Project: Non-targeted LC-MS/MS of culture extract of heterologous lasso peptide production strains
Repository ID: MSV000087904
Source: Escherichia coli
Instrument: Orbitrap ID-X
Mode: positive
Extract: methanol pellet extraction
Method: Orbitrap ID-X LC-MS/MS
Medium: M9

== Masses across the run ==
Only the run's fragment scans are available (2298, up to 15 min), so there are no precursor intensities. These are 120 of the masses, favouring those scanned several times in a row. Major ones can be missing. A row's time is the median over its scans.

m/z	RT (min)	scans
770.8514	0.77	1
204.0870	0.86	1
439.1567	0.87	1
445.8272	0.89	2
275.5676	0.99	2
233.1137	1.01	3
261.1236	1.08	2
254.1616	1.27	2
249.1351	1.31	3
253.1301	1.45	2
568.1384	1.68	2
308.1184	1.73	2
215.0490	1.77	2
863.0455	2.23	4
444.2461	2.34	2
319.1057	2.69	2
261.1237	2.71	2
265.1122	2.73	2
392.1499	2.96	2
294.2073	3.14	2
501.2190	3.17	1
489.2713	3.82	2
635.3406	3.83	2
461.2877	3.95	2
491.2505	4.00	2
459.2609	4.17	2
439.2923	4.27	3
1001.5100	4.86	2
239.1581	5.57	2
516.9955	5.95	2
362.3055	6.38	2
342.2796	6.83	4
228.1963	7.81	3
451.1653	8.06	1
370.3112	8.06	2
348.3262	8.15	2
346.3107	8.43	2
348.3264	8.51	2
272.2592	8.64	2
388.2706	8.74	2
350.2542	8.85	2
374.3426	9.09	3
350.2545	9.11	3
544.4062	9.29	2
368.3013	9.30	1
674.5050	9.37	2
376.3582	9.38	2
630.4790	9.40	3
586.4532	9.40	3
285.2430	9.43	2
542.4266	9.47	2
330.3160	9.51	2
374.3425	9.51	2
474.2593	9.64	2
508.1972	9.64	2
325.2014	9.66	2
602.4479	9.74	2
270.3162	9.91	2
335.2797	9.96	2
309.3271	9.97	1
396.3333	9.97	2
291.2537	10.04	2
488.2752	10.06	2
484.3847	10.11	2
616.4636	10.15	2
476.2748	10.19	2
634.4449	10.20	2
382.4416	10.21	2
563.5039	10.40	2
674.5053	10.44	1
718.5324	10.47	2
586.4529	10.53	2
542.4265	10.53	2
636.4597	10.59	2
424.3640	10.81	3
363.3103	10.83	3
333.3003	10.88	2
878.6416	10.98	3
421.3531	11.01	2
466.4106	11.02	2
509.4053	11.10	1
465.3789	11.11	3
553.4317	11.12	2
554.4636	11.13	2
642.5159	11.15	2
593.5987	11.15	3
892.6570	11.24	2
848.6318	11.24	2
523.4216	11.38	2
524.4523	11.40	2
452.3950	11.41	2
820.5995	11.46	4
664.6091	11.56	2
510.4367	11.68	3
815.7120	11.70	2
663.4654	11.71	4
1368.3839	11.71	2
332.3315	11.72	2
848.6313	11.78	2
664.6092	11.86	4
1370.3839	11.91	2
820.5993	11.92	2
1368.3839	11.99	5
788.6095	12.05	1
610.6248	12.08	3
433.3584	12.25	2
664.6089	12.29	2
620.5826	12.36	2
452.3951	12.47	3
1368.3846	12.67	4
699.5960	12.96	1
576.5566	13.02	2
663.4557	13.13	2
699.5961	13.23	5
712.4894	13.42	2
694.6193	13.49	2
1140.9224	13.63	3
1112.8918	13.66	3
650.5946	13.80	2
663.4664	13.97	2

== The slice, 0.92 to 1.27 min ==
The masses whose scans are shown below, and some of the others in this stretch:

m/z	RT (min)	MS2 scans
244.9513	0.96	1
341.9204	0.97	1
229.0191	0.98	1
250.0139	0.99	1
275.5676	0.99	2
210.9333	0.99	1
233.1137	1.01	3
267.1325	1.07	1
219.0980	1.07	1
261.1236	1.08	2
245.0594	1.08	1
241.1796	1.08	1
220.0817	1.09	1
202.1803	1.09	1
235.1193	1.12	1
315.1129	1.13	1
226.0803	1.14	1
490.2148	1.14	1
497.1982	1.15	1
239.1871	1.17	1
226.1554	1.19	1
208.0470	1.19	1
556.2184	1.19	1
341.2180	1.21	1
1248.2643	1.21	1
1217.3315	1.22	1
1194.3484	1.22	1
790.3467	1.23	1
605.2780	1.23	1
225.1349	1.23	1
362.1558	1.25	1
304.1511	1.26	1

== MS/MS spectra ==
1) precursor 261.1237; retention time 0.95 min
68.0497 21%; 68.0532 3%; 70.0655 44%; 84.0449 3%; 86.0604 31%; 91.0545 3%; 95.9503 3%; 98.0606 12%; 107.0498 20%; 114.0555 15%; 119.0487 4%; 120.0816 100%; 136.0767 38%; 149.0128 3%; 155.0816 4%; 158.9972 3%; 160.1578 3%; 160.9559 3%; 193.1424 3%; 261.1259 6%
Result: Likely formula C14H16N2O3 ([M+H]+, ion C14H17N2O3+). (p = 0.94). Likely class: Carboxylic acids and derivatives.
Assigned peaks:
- m/z 261.1259 C14H17N2O3+ (precursor)
- m/z 155.0816 C7H11N2O2+
- m/z 120.0816 C8H10N+
- m/z 119.0487 C8H7O+
- m/z 114.0555 C5H8NO2+
- m/z 107.0498 C7H7O+
- m/z 98.0606 C5H8NO+
- m/z 86.0604 C4H8NO+
- m/z 70.0655 C4H8N+
- m/z 68.0497 C4H6N+

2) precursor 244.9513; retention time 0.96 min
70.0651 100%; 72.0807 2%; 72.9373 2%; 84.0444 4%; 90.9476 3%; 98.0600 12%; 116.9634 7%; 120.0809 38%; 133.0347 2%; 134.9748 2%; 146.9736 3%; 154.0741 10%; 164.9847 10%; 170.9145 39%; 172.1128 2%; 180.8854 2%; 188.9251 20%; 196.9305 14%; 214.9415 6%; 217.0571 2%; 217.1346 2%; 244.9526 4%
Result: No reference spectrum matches. No formula scored well. Precursor loses HPO3 to 164.9847.

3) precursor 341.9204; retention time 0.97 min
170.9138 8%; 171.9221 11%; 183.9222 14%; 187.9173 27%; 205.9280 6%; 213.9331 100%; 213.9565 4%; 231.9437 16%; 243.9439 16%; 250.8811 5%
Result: Likely inorganic or metal-containing ion. (p = 0.80)

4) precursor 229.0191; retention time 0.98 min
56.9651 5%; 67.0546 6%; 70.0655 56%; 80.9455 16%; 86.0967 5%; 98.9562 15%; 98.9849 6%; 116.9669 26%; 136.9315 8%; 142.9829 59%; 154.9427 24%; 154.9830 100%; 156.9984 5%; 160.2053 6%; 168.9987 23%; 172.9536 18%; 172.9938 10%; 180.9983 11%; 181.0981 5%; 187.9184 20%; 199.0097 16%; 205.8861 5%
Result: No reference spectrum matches. No formula scored well. Precursor loses C2H4O2 to 168.9987.

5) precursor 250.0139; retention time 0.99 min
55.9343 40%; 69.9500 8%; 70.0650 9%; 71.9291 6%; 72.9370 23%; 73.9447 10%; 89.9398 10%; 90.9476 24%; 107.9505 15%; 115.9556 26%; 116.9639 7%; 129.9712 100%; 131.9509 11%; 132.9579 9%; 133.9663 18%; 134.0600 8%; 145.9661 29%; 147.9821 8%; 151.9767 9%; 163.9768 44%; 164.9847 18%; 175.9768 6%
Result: Likely inorganic or metal-containing ion. (p = 0.80)

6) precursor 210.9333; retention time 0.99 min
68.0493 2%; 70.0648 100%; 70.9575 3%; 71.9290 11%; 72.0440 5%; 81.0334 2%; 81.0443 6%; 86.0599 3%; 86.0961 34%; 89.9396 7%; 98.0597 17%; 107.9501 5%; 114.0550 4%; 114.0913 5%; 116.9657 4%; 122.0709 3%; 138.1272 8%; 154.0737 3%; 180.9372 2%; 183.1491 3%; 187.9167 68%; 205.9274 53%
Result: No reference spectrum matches. No formula scored well.

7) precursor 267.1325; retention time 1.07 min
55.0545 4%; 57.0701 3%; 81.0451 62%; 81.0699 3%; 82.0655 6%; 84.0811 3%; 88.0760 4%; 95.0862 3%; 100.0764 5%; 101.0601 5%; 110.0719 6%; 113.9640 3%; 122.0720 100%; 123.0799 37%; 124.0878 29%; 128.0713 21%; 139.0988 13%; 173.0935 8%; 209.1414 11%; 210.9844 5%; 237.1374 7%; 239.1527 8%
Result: Tentative composition C11H20N2NaO4+. This ion alone may not settle the call. (p = 0.52).
Assigned peaks:
- m/z 173.0935 C10H14NaO+
- m/z 128.0713 C6H10NO2+
- m/z 123.0799 C8H11O+
- m/z 122.0720 C8H10O+•
- m/z 101.0601 C5H9O2+
- m/z 100.0764 C5H10NO+
- m/z 88.0760 C4H10NO+
- m/z 82.0655 C5H8N+
- m/z 81.0451 C4H5N2+
- m/z 55.0545 C4H7+

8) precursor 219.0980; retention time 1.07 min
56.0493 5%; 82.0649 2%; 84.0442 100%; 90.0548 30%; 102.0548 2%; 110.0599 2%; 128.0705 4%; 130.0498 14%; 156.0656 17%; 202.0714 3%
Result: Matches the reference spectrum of Gamma-Glutamylalanine. Formula C8H14N2O5, ion [M+H]+, structure CC(NC(=O)CCC(N)C(=O)O)C(=O)O. (Carboxylic acids and derivatives).
Assigned peaks:
- m/z 202.0714 C8H12NO5+
- m/z 156.0656 C7H10NO3+
- m/z 130.0498 C5H8NO3+
- m/z 128.0705 C6H10NO2+
- m/z 110.0599 C6H8NO+
- m/z 102.0548 C4H8NO2+ from *CCC(N)C(=O)O
- m/z 90.0548 C3H8NO2+
- m/z 84.0442 C4H6NO+
- m/z 82.0649 C5H8N+
- m/z 56.0493 C3H6N+

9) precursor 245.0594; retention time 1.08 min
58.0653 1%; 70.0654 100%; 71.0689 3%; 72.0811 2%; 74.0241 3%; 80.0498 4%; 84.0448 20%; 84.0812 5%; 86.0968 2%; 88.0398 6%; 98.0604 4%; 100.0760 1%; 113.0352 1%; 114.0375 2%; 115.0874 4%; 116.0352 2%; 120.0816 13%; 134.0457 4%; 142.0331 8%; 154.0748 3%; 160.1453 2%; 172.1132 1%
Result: Likely formula C9H12N2O4S ([M+H]+, ion C9H13N2O4S+). (p = 0.87). Likely class: Carboxylic acids and derivatives.
Candidates for C9H12N2O4S [M+H]+, with the chance of each:
- Pidotimod, O=C(O)C1CSCN1C(=O)C1CCC(O)=N1: 0.10
- other: 0.90
Assigned peaks:
- m/z 120.0816 C8H10N+
- m/z 115.0874 C5H11N2O+
- m/z 88.0398 C3H6NO2+
- m/z 84.0812 C5H10N+
- m/z 84.0448 C4H6NO+
- m/z 70.0654 C4H8N+

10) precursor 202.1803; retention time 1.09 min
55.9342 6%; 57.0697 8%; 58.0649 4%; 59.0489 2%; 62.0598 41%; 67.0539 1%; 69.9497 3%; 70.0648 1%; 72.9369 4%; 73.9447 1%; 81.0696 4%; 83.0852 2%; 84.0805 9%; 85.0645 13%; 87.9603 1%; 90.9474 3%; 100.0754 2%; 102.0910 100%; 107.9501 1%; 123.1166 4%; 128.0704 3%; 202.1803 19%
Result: [M+H]+ of 4-Hydroxy-1-(2-hydroxyethyl)-2,2,6,6-tetramethylpiperidine (C11H23NO2); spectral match. OC1CC(C)(C)N(CCO)C(C)(C)C1.
Assigned peaks:
- m/z 202.1803 C11H24NO2+ (precursor)
- m/z 123.1166 C9H15+
- m/z 102.0910 C5H12NO+
- m/z 85.0645 C5H9O+
- m/z 84.0805 C5H10N+ tetrahydropyridinium (piperidine type)
- m/z 83.0852 C6H11+
- m/z 81.0696 C6H9+
- m/z 67.0539 C5H7+
- m/z 62.0598 C2H8NO+
- m/z 59.0489 C3H7O+
- m/z 58.0649 C3H8N+
- m/z 57.0697 C4H9+

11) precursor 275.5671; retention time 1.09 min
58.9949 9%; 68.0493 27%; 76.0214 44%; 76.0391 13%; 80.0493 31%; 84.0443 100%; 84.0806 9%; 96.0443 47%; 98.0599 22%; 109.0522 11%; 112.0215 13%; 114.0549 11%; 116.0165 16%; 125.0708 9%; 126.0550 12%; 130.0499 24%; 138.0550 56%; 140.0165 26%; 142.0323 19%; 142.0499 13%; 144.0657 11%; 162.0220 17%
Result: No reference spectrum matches. No formula scored well. Low-mass fragments fit 68.0493 C4H6N+.

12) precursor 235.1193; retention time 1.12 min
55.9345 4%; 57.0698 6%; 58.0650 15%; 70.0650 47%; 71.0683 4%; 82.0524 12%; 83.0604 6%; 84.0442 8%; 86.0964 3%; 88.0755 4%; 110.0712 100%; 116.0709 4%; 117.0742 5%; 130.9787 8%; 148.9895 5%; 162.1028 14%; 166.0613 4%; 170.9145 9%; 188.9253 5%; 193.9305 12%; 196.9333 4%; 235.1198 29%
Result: Tentative: Cyclo(his-pro) (C11H14N4O2, [M+H]+), O=C1NC(Cc2cnc[nH]2)C(=O)N2CCCC12, or a close isomer. Class: Organic acids and derivatives > Carboxylic acids and derivatives.
Assigned peaks:
- m/z 235.1198 C11H15N4O2+ (precursor)
- m/z 166.0613 C7H8N3O2+
- m/z 162.1028 C9H12N3+
- m/z 110.0712 C5H8N3+
- m/z 83.0604 C4H7N2+
- m/z 70.0650 C4H8N+

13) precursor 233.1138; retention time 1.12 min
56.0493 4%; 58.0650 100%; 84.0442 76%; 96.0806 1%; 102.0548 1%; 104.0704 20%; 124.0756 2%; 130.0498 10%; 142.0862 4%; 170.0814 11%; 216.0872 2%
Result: [M+H]+ of C9H16N2O5, probably gamma-Glutamyl-2-aminobutyric acid, CCC(NC(=O)CCC(N)C(=O)O)C(=O)O. (p = 0.83). Likely class: Carboxylic acids and derivatives.
Candidates for C9H16N2O5 [M+H]+, with the chance of each:
- gamma-Glutamyl-2-aminobutyric acid, CCC(NC(=O)CCC(N)C(=O)O)C(=O)O: 0.83
- other: 0.17
Assigned peaks:
- m/z 170.0814 C8H12NO3+
- m/z 142.0862 C7H12NO2+
- m/z 130.0498 C5H8NO3+
- m/z 104.0704 C4H10NO2+
- m/z 84.0442 C4H6NO+
- m/z 58.0650 C3H8N+

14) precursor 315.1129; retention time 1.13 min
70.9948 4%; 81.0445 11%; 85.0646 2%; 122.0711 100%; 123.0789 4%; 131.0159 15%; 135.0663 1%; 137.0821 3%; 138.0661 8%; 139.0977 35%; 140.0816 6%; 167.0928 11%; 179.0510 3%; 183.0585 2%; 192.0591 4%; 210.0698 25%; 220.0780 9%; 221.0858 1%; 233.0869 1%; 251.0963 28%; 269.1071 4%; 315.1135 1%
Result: Tentative composition C12H19N4O4S+. (p = 0.64).
Candidates for C12H18N4O4S [M+H]+, with the chance of each:
- CC(=C(CCO)S(=O)O)N(C=O)Cc1cnc(C)nc1N: 0.12
- other: 0.88
Assigned peaks:
- m/z 315.1135 C12H19N4O4S+ (precursor)
- m/z 269.1071 C11H17N4O2S+
- m/z 251.0963 C11H15N4OS+
- m/z 210.0698 C9H12N3OS+
- m/z 192.0591 C9H10N3S+
- m/z 167.0928 C7H11N4O+
- m/z 140.0816 C6H10N3O+
- m/z 139.0977 C6H11N4+
- m/z 138.0661 C6H8N3O+
- m/z 131.0159 C5H7O2S+
- m/z 122.0711 C6H8N3+
- m/z 81.0445 C4H5N2+

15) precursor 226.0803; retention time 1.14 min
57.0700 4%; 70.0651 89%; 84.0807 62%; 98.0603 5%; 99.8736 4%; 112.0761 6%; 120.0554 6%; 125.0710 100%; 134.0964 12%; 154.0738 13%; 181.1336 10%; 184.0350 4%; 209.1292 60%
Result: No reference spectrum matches. Tentative formulas, best first: C7H13N3NaO4+ 0.08. Low-mass fragments fit 125.0710 C6H9N2O+, 120.0554 C6H6N3+, 98.0603 C5H8NO+, 84.0807 C5H10N+, 70.0651 C4H8N+. Commonly read as 84.0807 (lysine or pipecolate immonium), 70.0651 (proline immonium), though other structures fit.

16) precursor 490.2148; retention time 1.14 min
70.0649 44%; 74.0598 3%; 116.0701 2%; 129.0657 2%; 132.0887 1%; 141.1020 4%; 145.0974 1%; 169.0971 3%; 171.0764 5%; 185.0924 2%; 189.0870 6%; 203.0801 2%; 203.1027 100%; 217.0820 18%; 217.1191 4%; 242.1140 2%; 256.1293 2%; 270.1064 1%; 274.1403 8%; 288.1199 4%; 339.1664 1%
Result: Likely formula C19H31N5O10 ([M+H]+, ion C19H32N5O10+). (p = 1.00). Likely class: Polypeptides.
Assigned peaks:
- m/z 274.1403 C11H20N3O5+
- m/z 217.1191 C9H17N2O4+
- m/z 217.0820 C8H13N2O5+
- m/z 203.1027 C8H15N2O4+
- m/z 189.0870 C7H13N2O4+
- m/z 171.0764 C7H11N2O3+
- m/z 70.0649 C4H8N+

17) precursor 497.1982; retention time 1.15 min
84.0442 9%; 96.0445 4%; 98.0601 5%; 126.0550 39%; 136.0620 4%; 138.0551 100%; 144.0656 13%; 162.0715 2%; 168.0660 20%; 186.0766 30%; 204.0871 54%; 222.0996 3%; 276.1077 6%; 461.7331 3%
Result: (NAG)(NAM)-None, C19H32N2O13, [M+H]+, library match (level 2). SMILES C1(OC2C(CO)OC(O)C(NC(C)=O)C2OC(C)C(=O)O)OC(CO)C(O)C(O)C1NC(C)=O. Compound class: Organic oxygen compounds > Organooxygen compounds.
Assigned peaks:
- m/z 276.1077 C11H18NO7+ from *C1C(CO)OC(O)C(NC(C)=O)C1OC(C)C(=O)O
- m/z 204.0871 C8H14NO5+ HexNAc oxonium
- m/z 186.0766 C8H12NO4+
- m/z 168.0660 C8H10NO3+
- m/z 144.0656 C6H10NO3+
- m/z 138.0551 C7H8NO2+
- m/z 126.0550 C6H8NO2+
- m/z 98.0601 C5H8NO+
- m/z 84.0442 C4H6NO+

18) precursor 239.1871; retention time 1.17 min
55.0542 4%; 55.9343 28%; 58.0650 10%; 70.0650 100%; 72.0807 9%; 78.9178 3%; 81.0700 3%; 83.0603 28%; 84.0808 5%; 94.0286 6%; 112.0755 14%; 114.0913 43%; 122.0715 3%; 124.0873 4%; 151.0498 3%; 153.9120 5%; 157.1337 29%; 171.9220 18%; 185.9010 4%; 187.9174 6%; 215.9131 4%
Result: Tentative composition C12H23N4O+. (p = 0.51).
Assigned peaks:
- m/z 157.1337 C8H17N2O+
- m/z 124.0873 C6H10N3+
- m/z 114.0913 C6H12NO+
- m/z 112.0755 C6H10NO+
- m/z 94.0286 C5H4NO+
- m/z 84.0808 C5H10N+
- m/z 83.0603 C4H7N2+
- m/z 72.0807 C4H10N+
- m/z 70.0650 C4H8N+
- m/z 58.0650 C3H8N+
- m/z 55.0542 C4H7+

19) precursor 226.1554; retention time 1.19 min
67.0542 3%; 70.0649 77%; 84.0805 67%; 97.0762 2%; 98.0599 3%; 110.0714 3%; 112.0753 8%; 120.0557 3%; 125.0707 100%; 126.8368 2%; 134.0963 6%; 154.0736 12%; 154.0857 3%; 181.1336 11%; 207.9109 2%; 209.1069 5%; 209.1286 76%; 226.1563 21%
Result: Likely formula C11H19N3O2 ([M+H]+, ion C11H20N3O2+). (p = 0.82). Likely class: Carboxylic acids and derivatives.
Assigned peaks:
- m/z 226.1563 C11H20N3O2+ (precursor)
- m/z 209.1286 C11H17N2O2+
- m/z 181.1336 C10H17N2O+
- m/z 154.0736 C7H10N2O2+•
- m/z 134.0963 C9H12N+
- m/z 125.0707 C6H9N2O+
- m/z 112.0753 C6H10NO+
- m/z 84.0805 C5H10N+
- m/z 70.0649 C4H8N+

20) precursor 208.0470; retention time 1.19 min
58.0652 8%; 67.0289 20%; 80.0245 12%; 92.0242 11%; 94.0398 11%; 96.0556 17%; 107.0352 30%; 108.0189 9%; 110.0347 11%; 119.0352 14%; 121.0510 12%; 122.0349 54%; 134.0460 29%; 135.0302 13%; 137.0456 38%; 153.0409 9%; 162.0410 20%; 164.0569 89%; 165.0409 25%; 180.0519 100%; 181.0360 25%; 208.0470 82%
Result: Likely formula C7H5N5O3 ([M+H]+, ion C7H6N5O3+). (p = 1.00).
Candidates for C7H5N5O3 [M+H]+, with the chance of each:
- Pterin-6-carboxylic acid, N=c1nc(O)c2nc(C(=O)O)cnc2[nH]1: 0.23
- other: 0.77
Assigned peaks:
- m/z 208.0470 C7H6N5O3+ (precursor)
- m/z 181.0360 C6H5N4O3+
- m/z 180.0519 C6H6N5O2+
- m/z 165.0409 C6H5N4O2+
- m/z 164.0569 C6H6N5O+
- m/z 162.0410 C6H4N5O+
- m/z 153.0409 C5H5N4O2+
- m/z 137.0456 C5H5N4O+
- m/z 135.0302 C5H3N4O+
- m/z 134.0460 C5H4N5+
- m/z 122.0349 C5H4N3O+
- m/z 121.0510 C5H5N4+
- m/z 119.0352 C5H3N4+
- m/z 110.0347 C4H4N3O+
- m/z 108.0189 C4H2N3O+
- m/z 107.0352 C4H3N4+
- m/z 96.0556 C4H6N3+
- m/z 94.0398 C4H4N3+
- m/z 92.0242 C4H2N3+
- m/z 80.0245 C3H2N3+
- m/z 67.0289 C3H3N2+

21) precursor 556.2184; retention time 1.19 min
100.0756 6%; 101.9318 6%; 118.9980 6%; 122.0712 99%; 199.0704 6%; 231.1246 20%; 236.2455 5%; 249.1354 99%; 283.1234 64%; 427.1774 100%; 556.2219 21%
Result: Likely formula C22H33N7O8S ([M+H]+, ion C22H34N7O8S+). (p = 0.76).
Candidates for C22H33N7O8S [M+H]+, with the chance of each:
- CC(=C(CCO)SCC(NC(=O)CCC(N)C(=O)O)C(=O)NCC(=O)O)N(C=O)Cc1cnc(C)nc1N (in silico): 0.13
- other: 0.87
Assigned peaks:
- m/z 556.2219 C22H34N7O8S+ (precursor)
- m/z 231.1246 C12H15N4O+
- m/z 199.0704 C8H11N2O4+
- m/z 122.0712 C6H8N3+
- m/z 118.9980 C3H3O5+
- m/z 100.0756 C5H10NO+

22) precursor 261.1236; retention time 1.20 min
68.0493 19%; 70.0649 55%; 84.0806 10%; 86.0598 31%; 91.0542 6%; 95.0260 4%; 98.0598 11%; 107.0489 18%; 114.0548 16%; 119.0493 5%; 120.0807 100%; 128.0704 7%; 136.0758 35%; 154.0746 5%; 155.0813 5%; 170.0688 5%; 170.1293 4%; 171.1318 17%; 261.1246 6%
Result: Ion formula C14H17N2O3+; adduct and structure open. (p = 1.00). Likely class: Carboxylic acids and derivatives.
Assigned peaks:
- m/z 261.1246 C14H17N2O3+ (precursor)
- m/z 155.0813 C7H11N2O2+
- m/z 136.0758 C8H10NO+
- m/z 128.0704 C6H10NO2+
- m/z 120.0807 C8H10N+
- m/z 119.0493 C8H7O+
- m/z 114.0548 C5H8NO2+
- m/z 107.0489 C7H7O+
- m/z 98.0598 C5H8NO+
- m/z 91.0542 C7H7+
- m/z 86.0598 C4H8NO+
- m/z 84.0806 C5H10N+
- m/z 70.0649 C4H8N+
- m/z 68.0493 C4H6N+

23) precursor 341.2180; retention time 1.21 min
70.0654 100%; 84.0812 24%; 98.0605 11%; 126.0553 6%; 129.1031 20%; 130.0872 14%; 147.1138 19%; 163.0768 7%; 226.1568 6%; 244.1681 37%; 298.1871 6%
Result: Level 2: prolylprolyllysine | C16H28N4O4 | [M+H]+ | NCCCCC(NC(=O)C1CCCN1C(=O)C1CCCN1)C(=O)O. Compound class: Polypeptides.
Assigned peaks:
- m/z 244.1681 C14H20N4+•
- m/z 129.1031 C6H13N2O+
- m/z 126.0553 C6H8NO2+
- m/z 98.0605 C5H8NO+ from *C(=O)C1CCCN1
- m/z 84.0812 C5H10N+
- m/z 70.0654 C4H8N+ pyrrolinium (proline/pyrrolidine immonium)

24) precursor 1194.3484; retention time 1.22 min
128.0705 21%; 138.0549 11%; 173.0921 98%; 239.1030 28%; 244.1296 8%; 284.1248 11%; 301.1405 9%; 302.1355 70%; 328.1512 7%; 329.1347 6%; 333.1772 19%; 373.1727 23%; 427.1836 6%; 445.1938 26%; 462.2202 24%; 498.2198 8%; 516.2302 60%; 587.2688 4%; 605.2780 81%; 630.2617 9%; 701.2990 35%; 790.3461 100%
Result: Tentatively CC(=O)NC1C(OP(=O)(O)OP(=O)(O)OCC2OC(n3ccc(=O)[nH]c3=O)C(O)C2O)OC(CO)C(O)C1OC(C)C(=O)NC(C)C(=O)NC(CCC(=O)NC(CCCC(N)C(=O)O)C(=O)NC(C)C(=O)NC(C)C(=O)O)C(=O)O or a related isomer (C41H65N9O28P2, [M+H]+). (p = 0.51).
Candidates for C41H65N9O28P2 [M+H]+, with the chance of each:
- CC(=O)NC1C(OP(=O)(O)OP(=O)(O)OCC2OC(n3ccc(=O)[nH]c3=O)C(O)C2O)OC(CO)C(O)C1OC(C)C(=O)NC(C)C(=O)NC(CCC(=O)NC(CCCC(N)C(=O)O)C(=O)NC(C)C(=O)NC(C)C(=O)O)C(=O)O: 0.41
- CC(=O)NC1C(OP(=O)(O)OP(=O)(O)OCC2OC(n3ccc(=O)[nH]c3=O)C(O)C2O)OC(CO)C(O)C1OC(C)C(=O)NC(C)C(=O)NC(CCC(=O)O)C(=O)NC(CCCC(N)C(=O)O)C(=O)NC(C)C(=O)NC(C)C(=O)O: 0.07
- CC(=O)NC1C(OP(=O)(O)OP(=O)(O)OCC2OC(n3ccc(=O)[nH]c3=O)C(O)C2O)OC(CO)C(O)C1OC(C)C(=O)NC(C)C(=O)NC(CCC(=O)NC(CCCC(N)C(=O)NC(C)C(=O)NC(C)C(=O)O)C(=O)O)C(=O)O: 0.03
- other: 0.49
Assigned peaks:
- m/z 173.0921 C7H13N2O3+
- m/z 138.0549 C7H8NO2+
- m/z 128.0705 C6H10NO2+

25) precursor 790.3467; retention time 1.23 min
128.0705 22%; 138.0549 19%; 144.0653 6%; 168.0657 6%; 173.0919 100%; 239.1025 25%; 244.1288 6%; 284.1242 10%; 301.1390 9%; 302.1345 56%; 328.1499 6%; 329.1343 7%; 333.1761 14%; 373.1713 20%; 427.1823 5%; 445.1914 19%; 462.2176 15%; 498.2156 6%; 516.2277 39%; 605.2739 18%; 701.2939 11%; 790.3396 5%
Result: Tentatively CC(=O)NC1C2OCC(O2)C(O)C1OC(C)C(=O)NC(C)C(=O)NC(CCC(=O)NC(CCCC(N)C(=O)O)C(=O)NC(C)C(=O)NC(C)C(=O)O)C(=O)O or a related isomer (C32H51N7O16, [M+H]+). (p = 0.51). Likely class: Carboxylic acids and derivatives.
Candidates, with the chance of each:
- CC(=O)NC1C2OCC(O2)C(O)C1OC(C)C(=O)NC(C)C(=O)NC(CCC(=O)NC(CCCC(N)C(=O)O)C(=O)NC(C)C(=O)NC(C)C(=O)O)C(=O)O as [M+H]+: 0.06
- CC(=O)NC1C(O)OC(CO)C(O)C1OC(C)C(=O)NC(C)C(=O)NC(CCC(=O)NC(CCCC(N)C(=O)O)C(=O)NC(C)C(=O)NC(C)C(=O)O)C(=O)O as [M+H-H2O]+: 0.04
- other: 0.90
Assigned peaks:
- m/z 790.3396 C32H52N7O16+ (precursor)
- m/z 333.1761 C13H25N4O6+
- m/z 328.1499 C14H22N3O6+
- m/z 302.1345 C12H20N3O6+
- m/z 301.1390 C13H21N2O6+
- m/z 244.1288 C10H18N3O4+
- m/z 239.1025 C11H15N2O4+
- m/z 173.0919 C7H13N2O3+
- m/z 168.0657 C8H10NO3+
- m/z 144.0653 C6H10NO3+
- m/z 138.0549 C7H8NO2+
- m/z 128.0705 C6H10NO2+

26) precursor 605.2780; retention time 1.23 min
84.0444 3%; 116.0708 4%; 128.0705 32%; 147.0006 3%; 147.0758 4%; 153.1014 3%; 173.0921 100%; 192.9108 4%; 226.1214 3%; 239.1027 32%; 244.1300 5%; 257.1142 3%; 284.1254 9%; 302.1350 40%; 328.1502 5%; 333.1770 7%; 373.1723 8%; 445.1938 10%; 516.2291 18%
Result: Tentatively CC(O)C(=O)NC(C)C(=O)NC(CCC(=O)NC(CCCC(N)C(=O)O)C(=O)NC(C)C(=O)NC(C)C(=O)O)C(=O)O or a related isomer (C24H40N6O12, [M+H]+). (p = 0.52). Likely class: Carboxylic acids and derivatives.
Candidates for C24H40N6O12 [M+H]+, with the chance of each:
- CC(O)C(=O)NC(C)C(=O)NC(CCC(=O)NC(CCCC(N)C(=O)O)C(=O)NC(C)C(=O)NC(C)C(=O)O)C(=O)O: 0.39
- other: 0.61
Assigned peaks:
- m/z 516.2291 C21H34N5O10+
- m/z 373.1723 C15H25N4O7+
- m/z 333.1770 C13H25N4O6+
- m/z 328.1502 C14H22N3O6+
- m/z 302.1350 C12H20N3O6+
- m/z 239.1027 C11H15N2O4+
- m/z 173.0921 C7H13N2O3+
- m/z 147.0758 C5H11N2O3+
- m/z 128.0705 C6H10NO2+
- m/z 116.0708 C5H10NO2+

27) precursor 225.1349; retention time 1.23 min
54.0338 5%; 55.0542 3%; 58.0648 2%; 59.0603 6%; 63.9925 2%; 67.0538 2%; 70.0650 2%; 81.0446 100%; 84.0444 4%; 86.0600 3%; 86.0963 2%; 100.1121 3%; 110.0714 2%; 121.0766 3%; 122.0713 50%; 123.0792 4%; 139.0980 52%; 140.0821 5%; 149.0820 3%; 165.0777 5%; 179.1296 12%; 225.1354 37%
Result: Ion formula C10H17N4O2+; adduct and structure open. (p = 0.95). Likely class: Diazines.
Assigned peaks:
- m/z 225.1354 C10H17N4O2+ (precursor)
- m/z 179.1296 C9H15N4+
- m/z 165.0777 C7H9N4O+
- m/z 140.0821 C6H10N3O+
- m/z 139.0980 C6H11N4+
- m/z 122.0713 C6H8N3+
- m/z 81.0446 C4H5N2+
- m/z 59.0603 C2H7N2+
- m/z 54.0338 C3H4N+

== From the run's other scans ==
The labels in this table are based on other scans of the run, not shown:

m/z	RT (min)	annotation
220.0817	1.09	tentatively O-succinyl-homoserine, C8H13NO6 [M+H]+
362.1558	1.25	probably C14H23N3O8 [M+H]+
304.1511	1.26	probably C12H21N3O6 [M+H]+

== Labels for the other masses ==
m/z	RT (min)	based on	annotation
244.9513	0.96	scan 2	not assigned
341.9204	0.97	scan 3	probably an inorganic or metal-containing ion
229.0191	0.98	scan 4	not assigned
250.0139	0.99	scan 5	probably an inorganic or metal-containing ion
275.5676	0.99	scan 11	not assigned
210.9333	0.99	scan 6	not assigned
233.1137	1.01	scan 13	likely gamma-Glutamyl-2-aminobutyric acid, C9H16N2O5 [M+H]+
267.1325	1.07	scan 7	tentatively C11H20N2NaO4+
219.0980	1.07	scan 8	putatively Gamma-Glutamylalanine, C8H14N2O5 [M+H]+
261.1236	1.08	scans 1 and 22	probably C14H16N2O3 [M+H]+
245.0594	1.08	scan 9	probably C9H12N2O4S [M+H]+
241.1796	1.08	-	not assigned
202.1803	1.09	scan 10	putatively 4-Hydroxy-1-(2-hydroxyethyl)-2,2,6,6-tetramethylpiperidine, C11H23NO2 [M+H]+, usually a lab contaminant
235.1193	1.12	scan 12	tentatively Cyclo(his-pro) or an isomer, C11H14N4O2 [M+H]+
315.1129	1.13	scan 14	tentatively C12H19N4O4S+
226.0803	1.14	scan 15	not assigned
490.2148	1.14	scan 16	probably C19H31N5O10 [M+H]+
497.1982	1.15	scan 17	putatively (NAG)(NAM)-None, C19H32N2O13 [M+H]+
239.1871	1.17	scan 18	tentatively C12H23N4O+
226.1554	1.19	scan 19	probably C11H19N3O2 [M+H]+
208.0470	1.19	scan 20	probably C7H5N5O3 [M+H]+
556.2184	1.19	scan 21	probably C22H33N7O8S [M+H]+
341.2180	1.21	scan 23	putatively prolylprolyllysine, C16H28N4O4 [M+H]+
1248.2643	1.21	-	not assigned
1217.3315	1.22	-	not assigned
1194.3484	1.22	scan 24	tentatively CC(=O)NC1C(OP(=O)(O)OP(=O)(O)OCC2OC(n3ccc(=O)[nH]c3=O)C(O)C2O)OC(CO)C(O)C1OC(C)C(=O)NC(C)C(=O)NC(CCC(=O)NC(CCCC(N)C(=O)O)C(=O)NC(C)C(=O)NC(C)C(=O)O)C(=O)O or an isomer, C41H65N9O28P2 [M+H]+
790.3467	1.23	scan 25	tentatively CC(=O)NC1C2OCC(O2)C(O)C1OC(C)C(=O)NC(C)C(=O)NC(CCC(=O)NC(CCCC(N)C(=O)O)C(=O)NC(C)C(=O)NC(C)C(=O)O)C(=O)O or an isomer, C32H51N7O16 [M+H]+
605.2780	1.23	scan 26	tentatively CC(O)C(=O)NC(C)C(=O)NC(CCC(=O)NC(CCCC(N)C(=O)O)C(=O)NC(C)C(=O)NC(C)C(=O)O)C(=O)O or an isomer, C24H40N6O12 [M+H]+
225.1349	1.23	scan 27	C10H17N4O2+